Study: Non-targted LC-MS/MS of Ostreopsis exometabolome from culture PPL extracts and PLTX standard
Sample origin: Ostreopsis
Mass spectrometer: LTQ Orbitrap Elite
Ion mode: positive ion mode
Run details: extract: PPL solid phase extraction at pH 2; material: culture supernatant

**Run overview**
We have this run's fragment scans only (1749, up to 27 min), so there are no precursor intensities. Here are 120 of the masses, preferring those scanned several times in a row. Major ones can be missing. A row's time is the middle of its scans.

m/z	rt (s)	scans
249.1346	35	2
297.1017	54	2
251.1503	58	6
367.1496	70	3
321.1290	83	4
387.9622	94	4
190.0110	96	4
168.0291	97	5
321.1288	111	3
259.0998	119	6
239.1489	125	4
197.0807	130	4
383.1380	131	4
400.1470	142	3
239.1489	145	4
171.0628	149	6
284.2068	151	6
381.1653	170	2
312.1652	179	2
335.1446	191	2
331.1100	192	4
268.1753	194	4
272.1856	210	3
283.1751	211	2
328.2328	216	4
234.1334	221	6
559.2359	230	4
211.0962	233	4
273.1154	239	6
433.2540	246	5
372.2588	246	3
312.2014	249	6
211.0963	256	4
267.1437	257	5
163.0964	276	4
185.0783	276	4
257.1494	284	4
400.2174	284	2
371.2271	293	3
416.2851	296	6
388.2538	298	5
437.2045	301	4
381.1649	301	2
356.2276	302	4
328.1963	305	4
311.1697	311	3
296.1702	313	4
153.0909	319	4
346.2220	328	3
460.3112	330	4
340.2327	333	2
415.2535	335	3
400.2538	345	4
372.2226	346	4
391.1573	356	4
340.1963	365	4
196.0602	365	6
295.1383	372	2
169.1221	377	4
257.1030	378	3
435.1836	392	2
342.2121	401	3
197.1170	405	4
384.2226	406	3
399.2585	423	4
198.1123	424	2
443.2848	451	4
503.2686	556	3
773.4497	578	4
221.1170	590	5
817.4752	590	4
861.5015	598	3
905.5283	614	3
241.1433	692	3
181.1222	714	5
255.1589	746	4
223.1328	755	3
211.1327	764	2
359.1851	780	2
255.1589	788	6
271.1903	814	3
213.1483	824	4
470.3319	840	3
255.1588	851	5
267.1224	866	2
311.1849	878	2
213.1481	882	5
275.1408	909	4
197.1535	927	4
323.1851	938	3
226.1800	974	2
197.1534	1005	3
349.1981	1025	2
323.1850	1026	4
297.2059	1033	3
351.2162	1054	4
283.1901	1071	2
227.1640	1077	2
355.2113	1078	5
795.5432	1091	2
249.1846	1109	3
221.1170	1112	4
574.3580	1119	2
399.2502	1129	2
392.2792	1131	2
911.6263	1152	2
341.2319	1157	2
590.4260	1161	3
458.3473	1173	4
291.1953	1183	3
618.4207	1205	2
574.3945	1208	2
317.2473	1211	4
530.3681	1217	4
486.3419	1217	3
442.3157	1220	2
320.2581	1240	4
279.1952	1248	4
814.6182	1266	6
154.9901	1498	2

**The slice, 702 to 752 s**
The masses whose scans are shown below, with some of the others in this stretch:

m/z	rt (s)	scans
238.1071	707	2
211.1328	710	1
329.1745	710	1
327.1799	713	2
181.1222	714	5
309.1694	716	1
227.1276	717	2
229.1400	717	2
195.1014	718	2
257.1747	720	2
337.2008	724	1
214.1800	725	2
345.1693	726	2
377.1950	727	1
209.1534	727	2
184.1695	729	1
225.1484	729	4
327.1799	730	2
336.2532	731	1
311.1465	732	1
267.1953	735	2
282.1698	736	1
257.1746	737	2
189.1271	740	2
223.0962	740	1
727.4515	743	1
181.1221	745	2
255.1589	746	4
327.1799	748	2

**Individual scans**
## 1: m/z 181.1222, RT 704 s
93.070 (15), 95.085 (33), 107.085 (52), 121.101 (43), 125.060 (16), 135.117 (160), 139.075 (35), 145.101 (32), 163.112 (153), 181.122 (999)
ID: Level 2: Dihydroactinidiolide | C11H16O2 | [M+H]+ | CC1(C)CCCC2(C)OC(=O)C=C12.
Assigned peaks:
  m/z 181.122 precursor
  m/z 163.112 C11H15O+ (H2O lost)
  m/z 145.101 C11H13+ (2 H2O lost)
  m/z 139.075 C8H11O2+ (C3H6 lost)
  m/z 135.117 C10H15+ (CH2O2 lost)
  m/z 125.060 C7H9O2+ (C4H8 lost)
  m/z 121.101 C9H13+ (C2H4O2 lost)
  m/z 107.085 C8H11+ (C3H6O2 lost)
  m/z 95.085 C7H11+ (C4H6O2 lost)
  m/z 93.070 C7H9+ (C4H8O2 lost)

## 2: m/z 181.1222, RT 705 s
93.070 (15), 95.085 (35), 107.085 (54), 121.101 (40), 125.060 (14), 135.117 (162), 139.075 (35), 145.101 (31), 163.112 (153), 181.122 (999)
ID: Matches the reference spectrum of Dihydroactinidiolide. Formula C11H16O2, ion [M+H]+, structure CC1(C)CCCC2(C)OC(=O)C=C12. Class: Benzofurans.
Assigned peaks:
  m/z 181.122 precursor
  m/z 163.112 C11H15O+ (H2O lost)
  m/z 145.101 C11H13+ (2 H2O lost)
  m/z 139.075 C8H11O2+ (C3H6 lost)
  m/z 135.117 C10H15+ (CH2O2 lost)
  m/z 125.060 C7H9O2+ (C4H8 lost)
  m/z 121.101 C9H13+ (C2H4O2 lost)
  m/z 107.085 C8H11+ (C3H6O2 lost)
  m/z 95.085 C7H11+ (C4H6O2 lost)
  m/z 93.070 C7H9+ (C4H8O2 lost)

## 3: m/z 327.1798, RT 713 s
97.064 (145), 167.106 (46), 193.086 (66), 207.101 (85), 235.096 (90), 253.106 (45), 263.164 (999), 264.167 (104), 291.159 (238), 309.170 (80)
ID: Ion formula C17H27O6+; adduct and structure open. Estimated probability 0.99.
Assigned peaks:
  m/z 309.170 C17H25O5+ (H2O lost)
  m/z 291.159 C17H23O4+ (2 H2O lost)
  m/z 263.164 C16H23O3+ (CH2O2 + H2O lost)
  m/z 253.106 C13H17O5+ (C4H10O lost)
  m/z 207.101 C12H15O3+
  m/z 193.086 C11H13O3+
  m/z 167.106 C10H15O2+
  m/z 97.064 C6H9O+

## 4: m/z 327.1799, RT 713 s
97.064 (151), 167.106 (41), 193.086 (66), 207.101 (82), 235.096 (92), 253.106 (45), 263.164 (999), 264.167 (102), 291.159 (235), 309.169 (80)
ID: Ion formula C17H27O6+; adduct and structure open. Estimated probability 0.99.
Assigned peaks:
  m/z 309.169 C17H25O5+ (H2O lost)
  m/z 291.159 C17H23O4+ (2 H2O lost)
  m/z 263.164 C16H23O3+ (CH2O2 + H2O lost)
  m/z 253.106 C13H17O5+ (C4H10O lost)
  m/z 207.101 C12H15O3+
  m/z 193.086 C11H13O3+
  m/z 167.106 C10H15O2+
  m/z 97.064 C6H9O+

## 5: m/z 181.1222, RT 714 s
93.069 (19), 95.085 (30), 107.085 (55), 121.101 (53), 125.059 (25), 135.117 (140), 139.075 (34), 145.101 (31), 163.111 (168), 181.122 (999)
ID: Dihydroactinidiolide, C11H16O2, [M+H]+, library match (level 2). SMILES CC1(C)CCCC2(C)OC(=O)C=C12.
Assigned peaks:
  m/z 181.122 precursor
  m/z 163.111 C11H15O+ (H2O lost)
  m/z 145.101 C11H13+ (2 H2O lost)
  m/z 139.075 C8H11O2+ (C3H6 lost)
  m/z 135.117 C10H15+ (CH2O2 lost)
  m/z 125.059 C7H9O2+ (C4H8 lost)
  m/z 121.101 C9H13+ (C2H4O2 lost)
  m/z 107.085 C8H11+ (C3H6O2 lost)
  m/z 95.085 C7H11+ (C4H6O2 lost)
  m/z 93.069 C7H9+ (C4H8O2 lost)

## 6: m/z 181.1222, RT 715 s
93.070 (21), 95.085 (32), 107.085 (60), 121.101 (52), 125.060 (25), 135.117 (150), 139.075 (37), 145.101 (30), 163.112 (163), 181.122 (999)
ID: [M+H]+, C11H16O2, CC1(C)CCCC2(C)OC(=O)C=C12, Dihydroactinidiolide [level 2] A positional isomer or stereoisomer could give the same spectrum.
Assigned peaks:
  m/z 181.122 precursor
  m/z 163.112 C11H15O+ (H2O lost)
  m/z 145.101 C11H13+ (2 H2O lost)
  m/z 139.075 C8H11O2+ (C3H6 lost)
  m/z 135.117 C10H15+ (CH2O2 lost)
  m/z 125.060 C7H9O2+ (C4H8 lost)
  m/z 121.101 C9H13+ (C2H4O2 lost)
  m/z 107.085 C8H11+ (C3H6O2 lost)
  m/z 95.085 C7H11+ (C4H6O2 lost)
  m/z 93.070 C7H9+ (C4H8O2 lost)

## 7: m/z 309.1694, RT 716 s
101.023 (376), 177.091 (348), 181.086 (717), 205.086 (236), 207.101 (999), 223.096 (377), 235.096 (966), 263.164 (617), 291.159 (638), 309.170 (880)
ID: Ion formula C17H25O5+; adduct and structure open. Estimated probability 0.99.
Assigned peaks:
  m/z 309.170 precursor
  m/z 291.159 C17H23O4+ (H2O lost)
  m/z 263.164 C16H23O3+ (CH2O2 lost)
  m/z 235.096 C13H15O4+ (C4H10O lost)
  m/z 223.096 C12H15O4+ (C5H10O lost)
  m/z 207.101 C12H15O3+
  m/z 205.086 C12H13O3+
  m/z 181.086 C10H13O3+
  m/z 177.091 C11H13O2+
  m/z 101.023 C4H5O3+

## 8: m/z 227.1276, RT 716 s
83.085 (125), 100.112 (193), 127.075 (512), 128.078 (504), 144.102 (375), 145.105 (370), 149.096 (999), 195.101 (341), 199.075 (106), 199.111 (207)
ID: Ion C12H19O4+, likely [M+H]+ of C12H18O4; structure open. Estimated probability 0.96.
Assigned peaks:
  m/z 195.101 C11H15O3+ (CH4O lost)
  m/z 149.096 C10H13O+ (C2H6O3 lost)
  m/z 127.075 C7H11O2+
  m/z 83.085 C6H11+

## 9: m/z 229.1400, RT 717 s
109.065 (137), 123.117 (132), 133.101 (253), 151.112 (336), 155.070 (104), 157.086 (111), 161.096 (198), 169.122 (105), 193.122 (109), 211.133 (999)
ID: By mass alone: 155.070 C8H11O3+.

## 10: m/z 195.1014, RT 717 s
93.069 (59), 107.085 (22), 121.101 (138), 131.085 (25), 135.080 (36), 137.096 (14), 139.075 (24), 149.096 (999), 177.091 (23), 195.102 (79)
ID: Ion formula C11H15O3+; adduct and structure open. Estimated probability 1.00.
Assigned peaks:
  m/z 195.102 precursor
  m/z 149.096 C10H13O+ (CH2O2 lost)
  m/z 121.101 C9H13+ (C2H2O3 lost)
  m/z 93.069 C7H9+

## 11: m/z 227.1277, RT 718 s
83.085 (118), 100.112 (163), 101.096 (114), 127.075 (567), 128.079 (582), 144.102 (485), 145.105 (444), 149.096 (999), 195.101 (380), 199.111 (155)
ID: Ion C12H19O4+, likely [M+H]+ of C12H18O4; structure open. Estimated probability 0.96.
Assigned peaks:
  m/z 195.101 C11H15O3+ (CH4O lost)
  m/z 149.096 C10H13O+ (C2H6O3 lost)
  m/z 127.075 C7H11O2+
  m/z 101.096 C6H13O+
  m/z 83.085 C6H11+

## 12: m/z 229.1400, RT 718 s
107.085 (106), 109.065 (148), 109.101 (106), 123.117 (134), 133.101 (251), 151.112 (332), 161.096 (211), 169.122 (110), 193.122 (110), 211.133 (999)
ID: No annotation.

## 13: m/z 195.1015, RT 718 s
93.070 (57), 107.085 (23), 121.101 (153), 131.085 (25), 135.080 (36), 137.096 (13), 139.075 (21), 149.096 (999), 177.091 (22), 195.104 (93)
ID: Ion formula C11H15O3+; adduct and structure open. Estimated probability 0.99.
Assigned peaks:
  m/z 149.096 C10H13O+ (CH2O2 lost)
  m/z 121.101 C9H13+ (C2H2O3 lost)
  m/z 93.070 C7H9+

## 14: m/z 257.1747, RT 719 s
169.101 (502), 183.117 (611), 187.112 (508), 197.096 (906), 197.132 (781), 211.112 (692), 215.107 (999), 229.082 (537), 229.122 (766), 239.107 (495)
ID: Best ion formula, uncertain: C14H25O4+. This spectrum alone may not be enough to confirm it.

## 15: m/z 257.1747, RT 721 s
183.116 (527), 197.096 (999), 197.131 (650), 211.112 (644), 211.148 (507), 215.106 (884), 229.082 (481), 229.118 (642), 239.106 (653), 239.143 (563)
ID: Best ion formula, uncertain: C14H25O4+. This spectrum alone may not be enough to confirm it.

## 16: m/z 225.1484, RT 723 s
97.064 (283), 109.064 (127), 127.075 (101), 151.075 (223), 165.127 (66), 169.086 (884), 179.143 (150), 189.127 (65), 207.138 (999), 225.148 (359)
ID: Ion C13H21O3+, likely [M+H]+ of C13H20O3; structure open. Estimated probability 0.97.
Assigned peaks:
  m/z 225.148 precursor
  m/z 207.138 C13H19O2+ (H2O lost)
  m/z 189.127 C13H17O+ (2 H2O lost)
  m/z 179.143 C12H19O+ (CH2O2 lost)
  m/z 169.086 C9H13O3+ (C4H8 lost)
  m/z 165.127 C11H17O+ (C2H4O2 lost)
  m/z 151.075 C9H11O2+ (C4H10O lost)
  m/z 127.075 C7H11O2+ (C6H10O lost)
  m/z 109.064 C7H9O+
  m/z 97.064 C6H9O+

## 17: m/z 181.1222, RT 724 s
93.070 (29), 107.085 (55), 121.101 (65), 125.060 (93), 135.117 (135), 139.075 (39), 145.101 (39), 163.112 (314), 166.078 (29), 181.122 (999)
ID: Level 3: C11H16O2 | [M+H]+ | Dihydroactinidiolide or isomer | CC1(C)CCCC2(C)OC(=O)C=C12. Belongs to Organoheterocyclic compounds > Benzofurans.
Assigned peaks:
  m/z 181.122 precursor
  m/z 163.112 C11H15O+ (H2O lost)
  m/z 145.101 C11H13+ (2 H2O lost)
  m/z 139.075 C8H11O2+ (C3H6 lost)
  m/z 135.117 C10H15+ (CH2O2 lost)
  m/z 125.060 C7H9O2+ (C4H8 lost)
  m/z 121.101 C9H13+ (C2H4O2 lost)
  m/z 107.085 C8H11+ (C3H6O2 lost)
  m/z 93.070 C7H9+ (C4H8O2 lost)

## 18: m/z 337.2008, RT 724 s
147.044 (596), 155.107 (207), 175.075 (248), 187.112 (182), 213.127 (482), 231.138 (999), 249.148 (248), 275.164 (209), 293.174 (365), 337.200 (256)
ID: Best ion formula, uncertain: C19H29O5+. Estimated probability 0.78.
Assigned peaks:
  m/z 337.200 precursor
  m/z 293.174 C17H25O4+ (C2H4O lost)
  m/z 275.164 C17H23O3+ (C2H6O2 lost)
  m/z 249.148 C15H21O3+ (C4H8O2 lost)
  m/z 231.138 C15H19O2+
  m/z 187.112 C13H15O+
  m/z 175.075 C11H11O2+
  m/z 155.107 C9H15O2+
  m/z 147.044 C9H7O2+

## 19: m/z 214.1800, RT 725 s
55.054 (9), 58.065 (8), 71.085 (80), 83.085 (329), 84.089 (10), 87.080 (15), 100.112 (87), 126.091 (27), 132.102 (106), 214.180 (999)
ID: Ion formula C12H24NO2+; adduct and structure open. Estimated probability 1.00.
Assigned peaks:
  m/z 214.180 precursor
  m/z 132.102 C6H14NO2+ (C6H10 lost)
  m/z 126.091 C7H12NO+ (C5H12O lost)
  m/z 100.112 C6H14N+
  m/z 87.080 C5H11O+
  m/z 83.085 C6H11+
  m/z 71.085 C5H11+

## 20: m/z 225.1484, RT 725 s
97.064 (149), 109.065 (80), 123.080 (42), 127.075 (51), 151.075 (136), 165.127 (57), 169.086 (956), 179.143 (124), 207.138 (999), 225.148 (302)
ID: Ion C13H21O3+, likely [M+H]+ of C13H20O3; structure open. Estimated probability 0.98.
Assigned peaks:
  m/z 225.148 precursor
  m/z 207.138 C13H19O2+ (H2O lost)
  m/z 179.143 C12H19O+ (CH2O2 lost)
  m/z 169.086 C9H13O3+ (C4H8 lost)
  m/z 165.127 C11H17O+ (C2H4O2 lost)
  m/z 151.075 C9H11O2+ (C4H10O lost)
  m/z 127.075 C7H11O2+ (C6H10O lost)
  m/z 123.080 C8H11O+
  m/z 109.065 C7H9O+
  m/z 97.064 C6H9O+

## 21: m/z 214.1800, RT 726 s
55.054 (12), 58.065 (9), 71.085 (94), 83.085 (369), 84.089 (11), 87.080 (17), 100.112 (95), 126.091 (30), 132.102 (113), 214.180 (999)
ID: Ion formula C12H24NO2+; adduct and structure open. Estimated probability 1.00.
Assigned peaks:
  m/z 214.180 precursor
  m/z 132.102 C6H14NO2+ (C6H10 lost)
  m/z 126.091 C7H12NO+ (C5H12O lost)
  m/z 100.112 C6H14N+
  m/z 87.080 C5H11O+
  m/z 83.085 C6H11+
  m/z 71.085 C5H11+

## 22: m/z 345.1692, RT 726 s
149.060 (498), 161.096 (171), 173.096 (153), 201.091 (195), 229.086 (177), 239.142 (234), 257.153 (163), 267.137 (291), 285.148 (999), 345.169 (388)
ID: Ion formula C20H25O5+; adduct and structure open. Estimated probability 1.00.
Assigned peaks:
  m/z 345.169 precursor
  m/z 285.148 C18H21O3+ (C2H4O2 lost)
  m/z 267.137 C18H19O2+ (C2H6O3 lost)
  m/z 257.153 C17H21O2+ (C3H4O3 lost)
  m/z 239.142 C17H19O+
  m/z 229.086 C14H13O3+
  m/z 201.091 C13H13O2+
  m/z 173.096 C12H13O+
  m/z 161.096 C11H13O+
  m/z 149.060 C9H9O2+

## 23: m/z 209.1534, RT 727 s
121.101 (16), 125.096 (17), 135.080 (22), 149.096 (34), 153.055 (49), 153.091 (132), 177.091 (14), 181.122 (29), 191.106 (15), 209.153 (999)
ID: Ion C13H21O2+, likely [M+H]+ of C13H20O2; structure open. Estimated probability 0.84.
Assigned peaks:
  m/z 209.153 precursor
  m/z 181.122 C11H17O2+ (C2H4 lost)
  m/z 153.091 C9H13O2+ (C4H8 lost)
  m/z 149.096 C10H13O+ (C3H8O lost)
  m/z 135.080 C9H11O+ (C4H10O lost)
  m/z 125.096 C8H13O+ (C5H8O lost)
  m/z 121.101 C9H13+ (C4H8O2 lost)

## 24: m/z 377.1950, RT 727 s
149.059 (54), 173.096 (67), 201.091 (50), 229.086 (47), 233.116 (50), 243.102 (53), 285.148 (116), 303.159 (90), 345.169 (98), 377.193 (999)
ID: Ranked ion formulas (unconfirmed): C21H29O6+, score 0.53. Top candidate: [M+H]+ of C21H28O6. Assuming C21H29O6+: peaks explained: 345.169 C20H25O5+, 303.159 C18H23O4+, 285.148 C18H21O3+, 243.102 C15H15O3+, 233.116 C14H17O3+, 229.086 C14H13O3+, 201.091 C13H13O2+, 173.096 C12H13O+, 149.059 C9H9O2+. Losses from the precursor: CH4O to 345.169.

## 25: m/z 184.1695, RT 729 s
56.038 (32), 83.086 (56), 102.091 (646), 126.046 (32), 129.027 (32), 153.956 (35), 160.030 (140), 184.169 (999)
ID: Ion C11H22NO+, likely [M+H]+ of C11H21NO; structure open. Estimated probability 0.95.
Assigned peaks:
  m/z 184.169 precursor
  m/z 102.091 C5H12NO+ (C6H10 lost)
  m/z 83.086 C6H11+

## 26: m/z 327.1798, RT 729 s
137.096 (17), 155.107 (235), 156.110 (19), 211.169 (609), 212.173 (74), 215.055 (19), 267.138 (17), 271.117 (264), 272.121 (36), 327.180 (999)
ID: Best ion formula, uncertain: C17H27O6+. This ion alone may not settle the call. Estimated probability 0.71.
Assigned peaks:
  m/z 327.180 precursor
  m/z 271.117 C13H19O6+ (C4H8 lost)
  m/z 211.169 C13H23O2+
  m/z 155.107 C9H15O2+

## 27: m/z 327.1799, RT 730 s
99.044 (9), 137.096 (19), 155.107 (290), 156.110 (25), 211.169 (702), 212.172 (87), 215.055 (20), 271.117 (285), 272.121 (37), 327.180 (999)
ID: Best ion formula, uncertain: C17H27O6+. This ion alone may not settle the call. Estimated probability 0.74.
Assigned peaks:
  m/z 327.180 precursor
  m/z 271.117 C13H19O6+ (C4H8 lost)
  m/z 211.169 C13H23O2+
  m/z 155.107 C9H15O2+

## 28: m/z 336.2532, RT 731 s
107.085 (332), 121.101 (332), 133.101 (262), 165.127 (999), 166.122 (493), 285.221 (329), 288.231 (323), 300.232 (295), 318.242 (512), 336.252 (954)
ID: Ion formula C20H34NO3+; adduct and structure open. Estimated probability 1.00.
Assigned peaks:
  m/z 336.252 precursor
  m/z 318.242 C20H32NO2+ (H2O lost)
  m/z 300.232 C20H30NO+ (2 H2O lost)
  m/z 288.231 C19H30NO+ (CH4O2 lost)
  m/z 166.122 C10H16NO+
  m/z 165.127 C11H17O+
  m/z 133.101 C10H13+
  m/z 121.101 C9H13+
  m/z 107.085 C8H11+

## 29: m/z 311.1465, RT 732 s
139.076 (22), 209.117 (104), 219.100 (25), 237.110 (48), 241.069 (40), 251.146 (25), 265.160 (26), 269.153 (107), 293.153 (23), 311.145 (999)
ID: By mass alone: 139.076 C8H11O2+.

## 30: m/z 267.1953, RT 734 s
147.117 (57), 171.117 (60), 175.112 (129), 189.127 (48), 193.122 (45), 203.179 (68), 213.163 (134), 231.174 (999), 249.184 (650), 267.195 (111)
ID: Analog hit: aphidicolin | CC1(CO)C(O)CCC2(C)C1CCC1CC3CC12CCC3(O)CO | [M+H-H2O]+ | delta -54.0470 | -C4H6. That gives C16H27O3+. The link is tentative.
Assigned peaks:
  m/z 267.195 precursor
  m/z 249.184 C16H25O2+ (H2O lost)
  m/z 231.174 C16H23O+ (2 H2O lost)
  m/z 213.163 C16H21+ (3 H2O lost)
  m/z 203.179 C15H23+ (CH2O2 + H2O lost)
  m/z 189.127 C13H17O+
  m/z 171.117 C13H15+
  m/z 147.117 C11H15+

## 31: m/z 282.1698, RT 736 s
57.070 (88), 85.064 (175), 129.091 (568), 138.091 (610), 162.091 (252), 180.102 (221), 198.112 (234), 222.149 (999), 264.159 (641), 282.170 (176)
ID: Ion C15H24NO4+, likely [M+H]+ of C15H23NO4; structure open. Estimated probability 0.99.
Assigned peaks:
  m/z 282.170 precursor
  m/z 264.159 C15H22NO3+ (H2O lost)
  m/z 222.149 C13H20NO2+ (C2H4O2 lost)
  m/z 198.112 C10H16NO3+ (C5H8O lost)
  m/z 180.102 C10H14NO2+
  m/z 162.091 C10H12NO+
  m/z 138.091 C8H12NO+
  m/z 129.091 C7H13O2+
  m/z 85.064 C5H9O+
  m/z 57.070 C4H9+

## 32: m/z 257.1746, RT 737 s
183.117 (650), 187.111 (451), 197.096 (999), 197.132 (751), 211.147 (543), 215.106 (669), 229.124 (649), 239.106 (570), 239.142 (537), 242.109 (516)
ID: Best ion formula, uncertain: C14H25O4+. This spectrum alone may not be enough to confirm it.

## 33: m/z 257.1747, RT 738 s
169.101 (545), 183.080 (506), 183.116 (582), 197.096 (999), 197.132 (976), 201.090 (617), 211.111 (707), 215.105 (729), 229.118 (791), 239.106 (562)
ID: Best ion formula, uncertain: C14H25O4+. This spectrum alone may not be enough to confirm it.

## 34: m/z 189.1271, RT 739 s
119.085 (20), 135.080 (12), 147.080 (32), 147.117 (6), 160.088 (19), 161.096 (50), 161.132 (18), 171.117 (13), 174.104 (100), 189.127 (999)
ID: Ion formula C13H17O+; adduct and structure open. Estimated probability 1.00.
Assigned peaks:
  m/z 189.127 precursor
  m/z 174.104 C12H14O+•
  m/z 171.117 C13H15+ (H2O lost)
  m/z 161.132 C12H17+ (CO lost)
  m/z 161.096 C11H13O+ (C2H4 lost)
  m/z 160.088 C11H12O+•
  m/z 147.117 C11H15+ (C2H2O lost)
  m/z 147.080 C10H11O+ (C3H6 lost)
  m/z 135.080 C9H11O+ (C4H6 lost)
  m/z 119.085 C9H11+ (C4H6O lost)

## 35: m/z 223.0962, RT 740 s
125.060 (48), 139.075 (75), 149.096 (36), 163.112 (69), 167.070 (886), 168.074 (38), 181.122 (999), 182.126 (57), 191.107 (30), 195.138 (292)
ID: Ion C12H15O4+, likely [M+H]+ of C12H14O4; structure open.

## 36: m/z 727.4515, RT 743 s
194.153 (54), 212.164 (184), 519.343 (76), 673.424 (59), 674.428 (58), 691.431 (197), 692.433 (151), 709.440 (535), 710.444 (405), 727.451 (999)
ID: Ion C41H63N2O9+, likely [M+H]+ of C41H62N2O9; structure open. Estimated probability 0.75.
Assigned peaks:
  m/z 727.451 precursor
  m/z 709.440 C41H61N2O8+ (H2O lost)
  m/z 691.431 C41H59N2O7+ (2 H2O lost)
  m/z 674.428 C41H58N2O6+•
  m/z 519.343 C29H47N2O6+
  m/z 212.164 C12H22NO2+
  m/z 194.153 C12H20NO+

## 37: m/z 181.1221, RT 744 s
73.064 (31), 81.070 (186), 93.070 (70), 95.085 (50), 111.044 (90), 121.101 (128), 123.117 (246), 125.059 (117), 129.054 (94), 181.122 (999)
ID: Ion formula C11H17O2+; adduct and structure open. Estimated probability 1.00.
Assigned peaks:
  m/z 181.122 precursor
  m/z 125.059 C7H9O2+ (C4H8 lost)
  m/z 123.117 C9H15+ (C2H2O2 lost)
  m/z 121.101 C9H13+ (C2H4O2 lost)
  m/z 111.044 C6H7O2+ (C5H10 lost)
  m/z 95.085 C7H11+ (C4H6O2 lost)
  m/z 93.070 C7H9+ (C4H8O2 lost)
  m/z 81.070 C6H9+
  m/z 73.064 C4H9O+

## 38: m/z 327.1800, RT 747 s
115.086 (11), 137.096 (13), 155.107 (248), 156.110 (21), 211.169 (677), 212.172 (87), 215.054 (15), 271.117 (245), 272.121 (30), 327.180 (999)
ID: Ion C17H27O6+, likely [M+H]+ of C17H26O6; structure open. A better scan would help confirm this. Estimated probability 0.89.
Assigned peaks:
  m/z 327.180 precursor
  m/z 271.117 C13H19O6+ (C4H8 lost)
  m/z 211.169 C13H23O2+
  m/z 155.107 C9H15O2+

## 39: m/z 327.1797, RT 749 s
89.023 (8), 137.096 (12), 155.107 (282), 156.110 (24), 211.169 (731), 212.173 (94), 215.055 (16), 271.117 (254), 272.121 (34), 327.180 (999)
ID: Ion C17H27O6+, likely [M+H]+ of C17H26O6; structure open. A better scan would help confirm this. Estimated probability 0.87.
Assigned peaks:
  m/z 327.180 precursor
  m/z 271.117 C13H19O6+ (C4H8 lost)
  m/z 211.169 C13H23O2+
  m/z 155.107 C9H15O2+

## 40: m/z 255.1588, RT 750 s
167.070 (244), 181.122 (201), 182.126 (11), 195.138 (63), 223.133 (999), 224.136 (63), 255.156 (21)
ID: Ion C14H23O4+, likely [M+H]+ of C14H22O4; structure open. Estimated probability 0.98.
Assigned peaks:
  m/z 255.156 precursor
  m/z 223.133 C13H19O3+ (CH4O lost)
  m/z 195.138 C12H19O2+ (C2H4O2 lost)
  m/z 181.122 C11H17O2+ (C3H6O2 lost)
  m/z 167.070 C9H11O3+ (C5H12O lost)

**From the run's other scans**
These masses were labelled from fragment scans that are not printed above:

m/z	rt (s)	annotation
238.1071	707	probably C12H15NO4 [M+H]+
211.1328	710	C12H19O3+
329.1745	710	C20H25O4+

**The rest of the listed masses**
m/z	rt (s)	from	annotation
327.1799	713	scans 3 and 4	C17H27O6+
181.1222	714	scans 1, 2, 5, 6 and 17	putatively Dihydroactinidiolide, C11H16O2 [M+H]+
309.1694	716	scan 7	C17H25O5+
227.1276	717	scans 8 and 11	probably C12H18O4 [M+H]+
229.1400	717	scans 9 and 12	unknown
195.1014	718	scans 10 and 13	C11H15O3+
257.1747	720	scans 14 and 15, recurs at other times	tentatively C14H25O4+ (perhaps background, or a peak's tail)
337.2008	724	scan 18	tentatively C19H29O5+
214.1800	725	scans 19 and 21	C12H24NO2+
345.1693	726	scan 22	C20H25O5+
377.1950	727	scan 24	unknown
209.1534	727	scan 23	probably C13H20O2 [M+H]+
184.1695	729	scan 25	probably C11H21NO [M+H]+
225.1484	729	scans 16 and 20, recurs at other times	probably C13H20O3 [M+H]+ (perhaps background, or a peak's tail)
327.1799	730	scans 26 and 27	tentatively C17H27O6+
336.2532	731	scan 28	C20H34NO3+
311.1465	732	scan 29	unknown
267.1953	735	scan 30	C16H27O3+
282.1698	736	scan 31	probably C15H23NO4 [M+H]+
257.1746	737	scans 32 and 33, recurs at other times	tentatively C14H25O4+ (perhaps background, or a peak's tail)
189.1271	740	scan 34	C13H17O+
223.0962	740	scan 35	probably C12H14O4 [M+H]+
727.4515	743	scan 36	probably C41H62N2O9 [M+H]+
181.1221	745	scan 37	C11H17O2+
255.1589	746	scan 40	probably C14H22O4 [M+H]+
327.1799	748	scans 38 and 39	probably C17H26O6 [M+H]+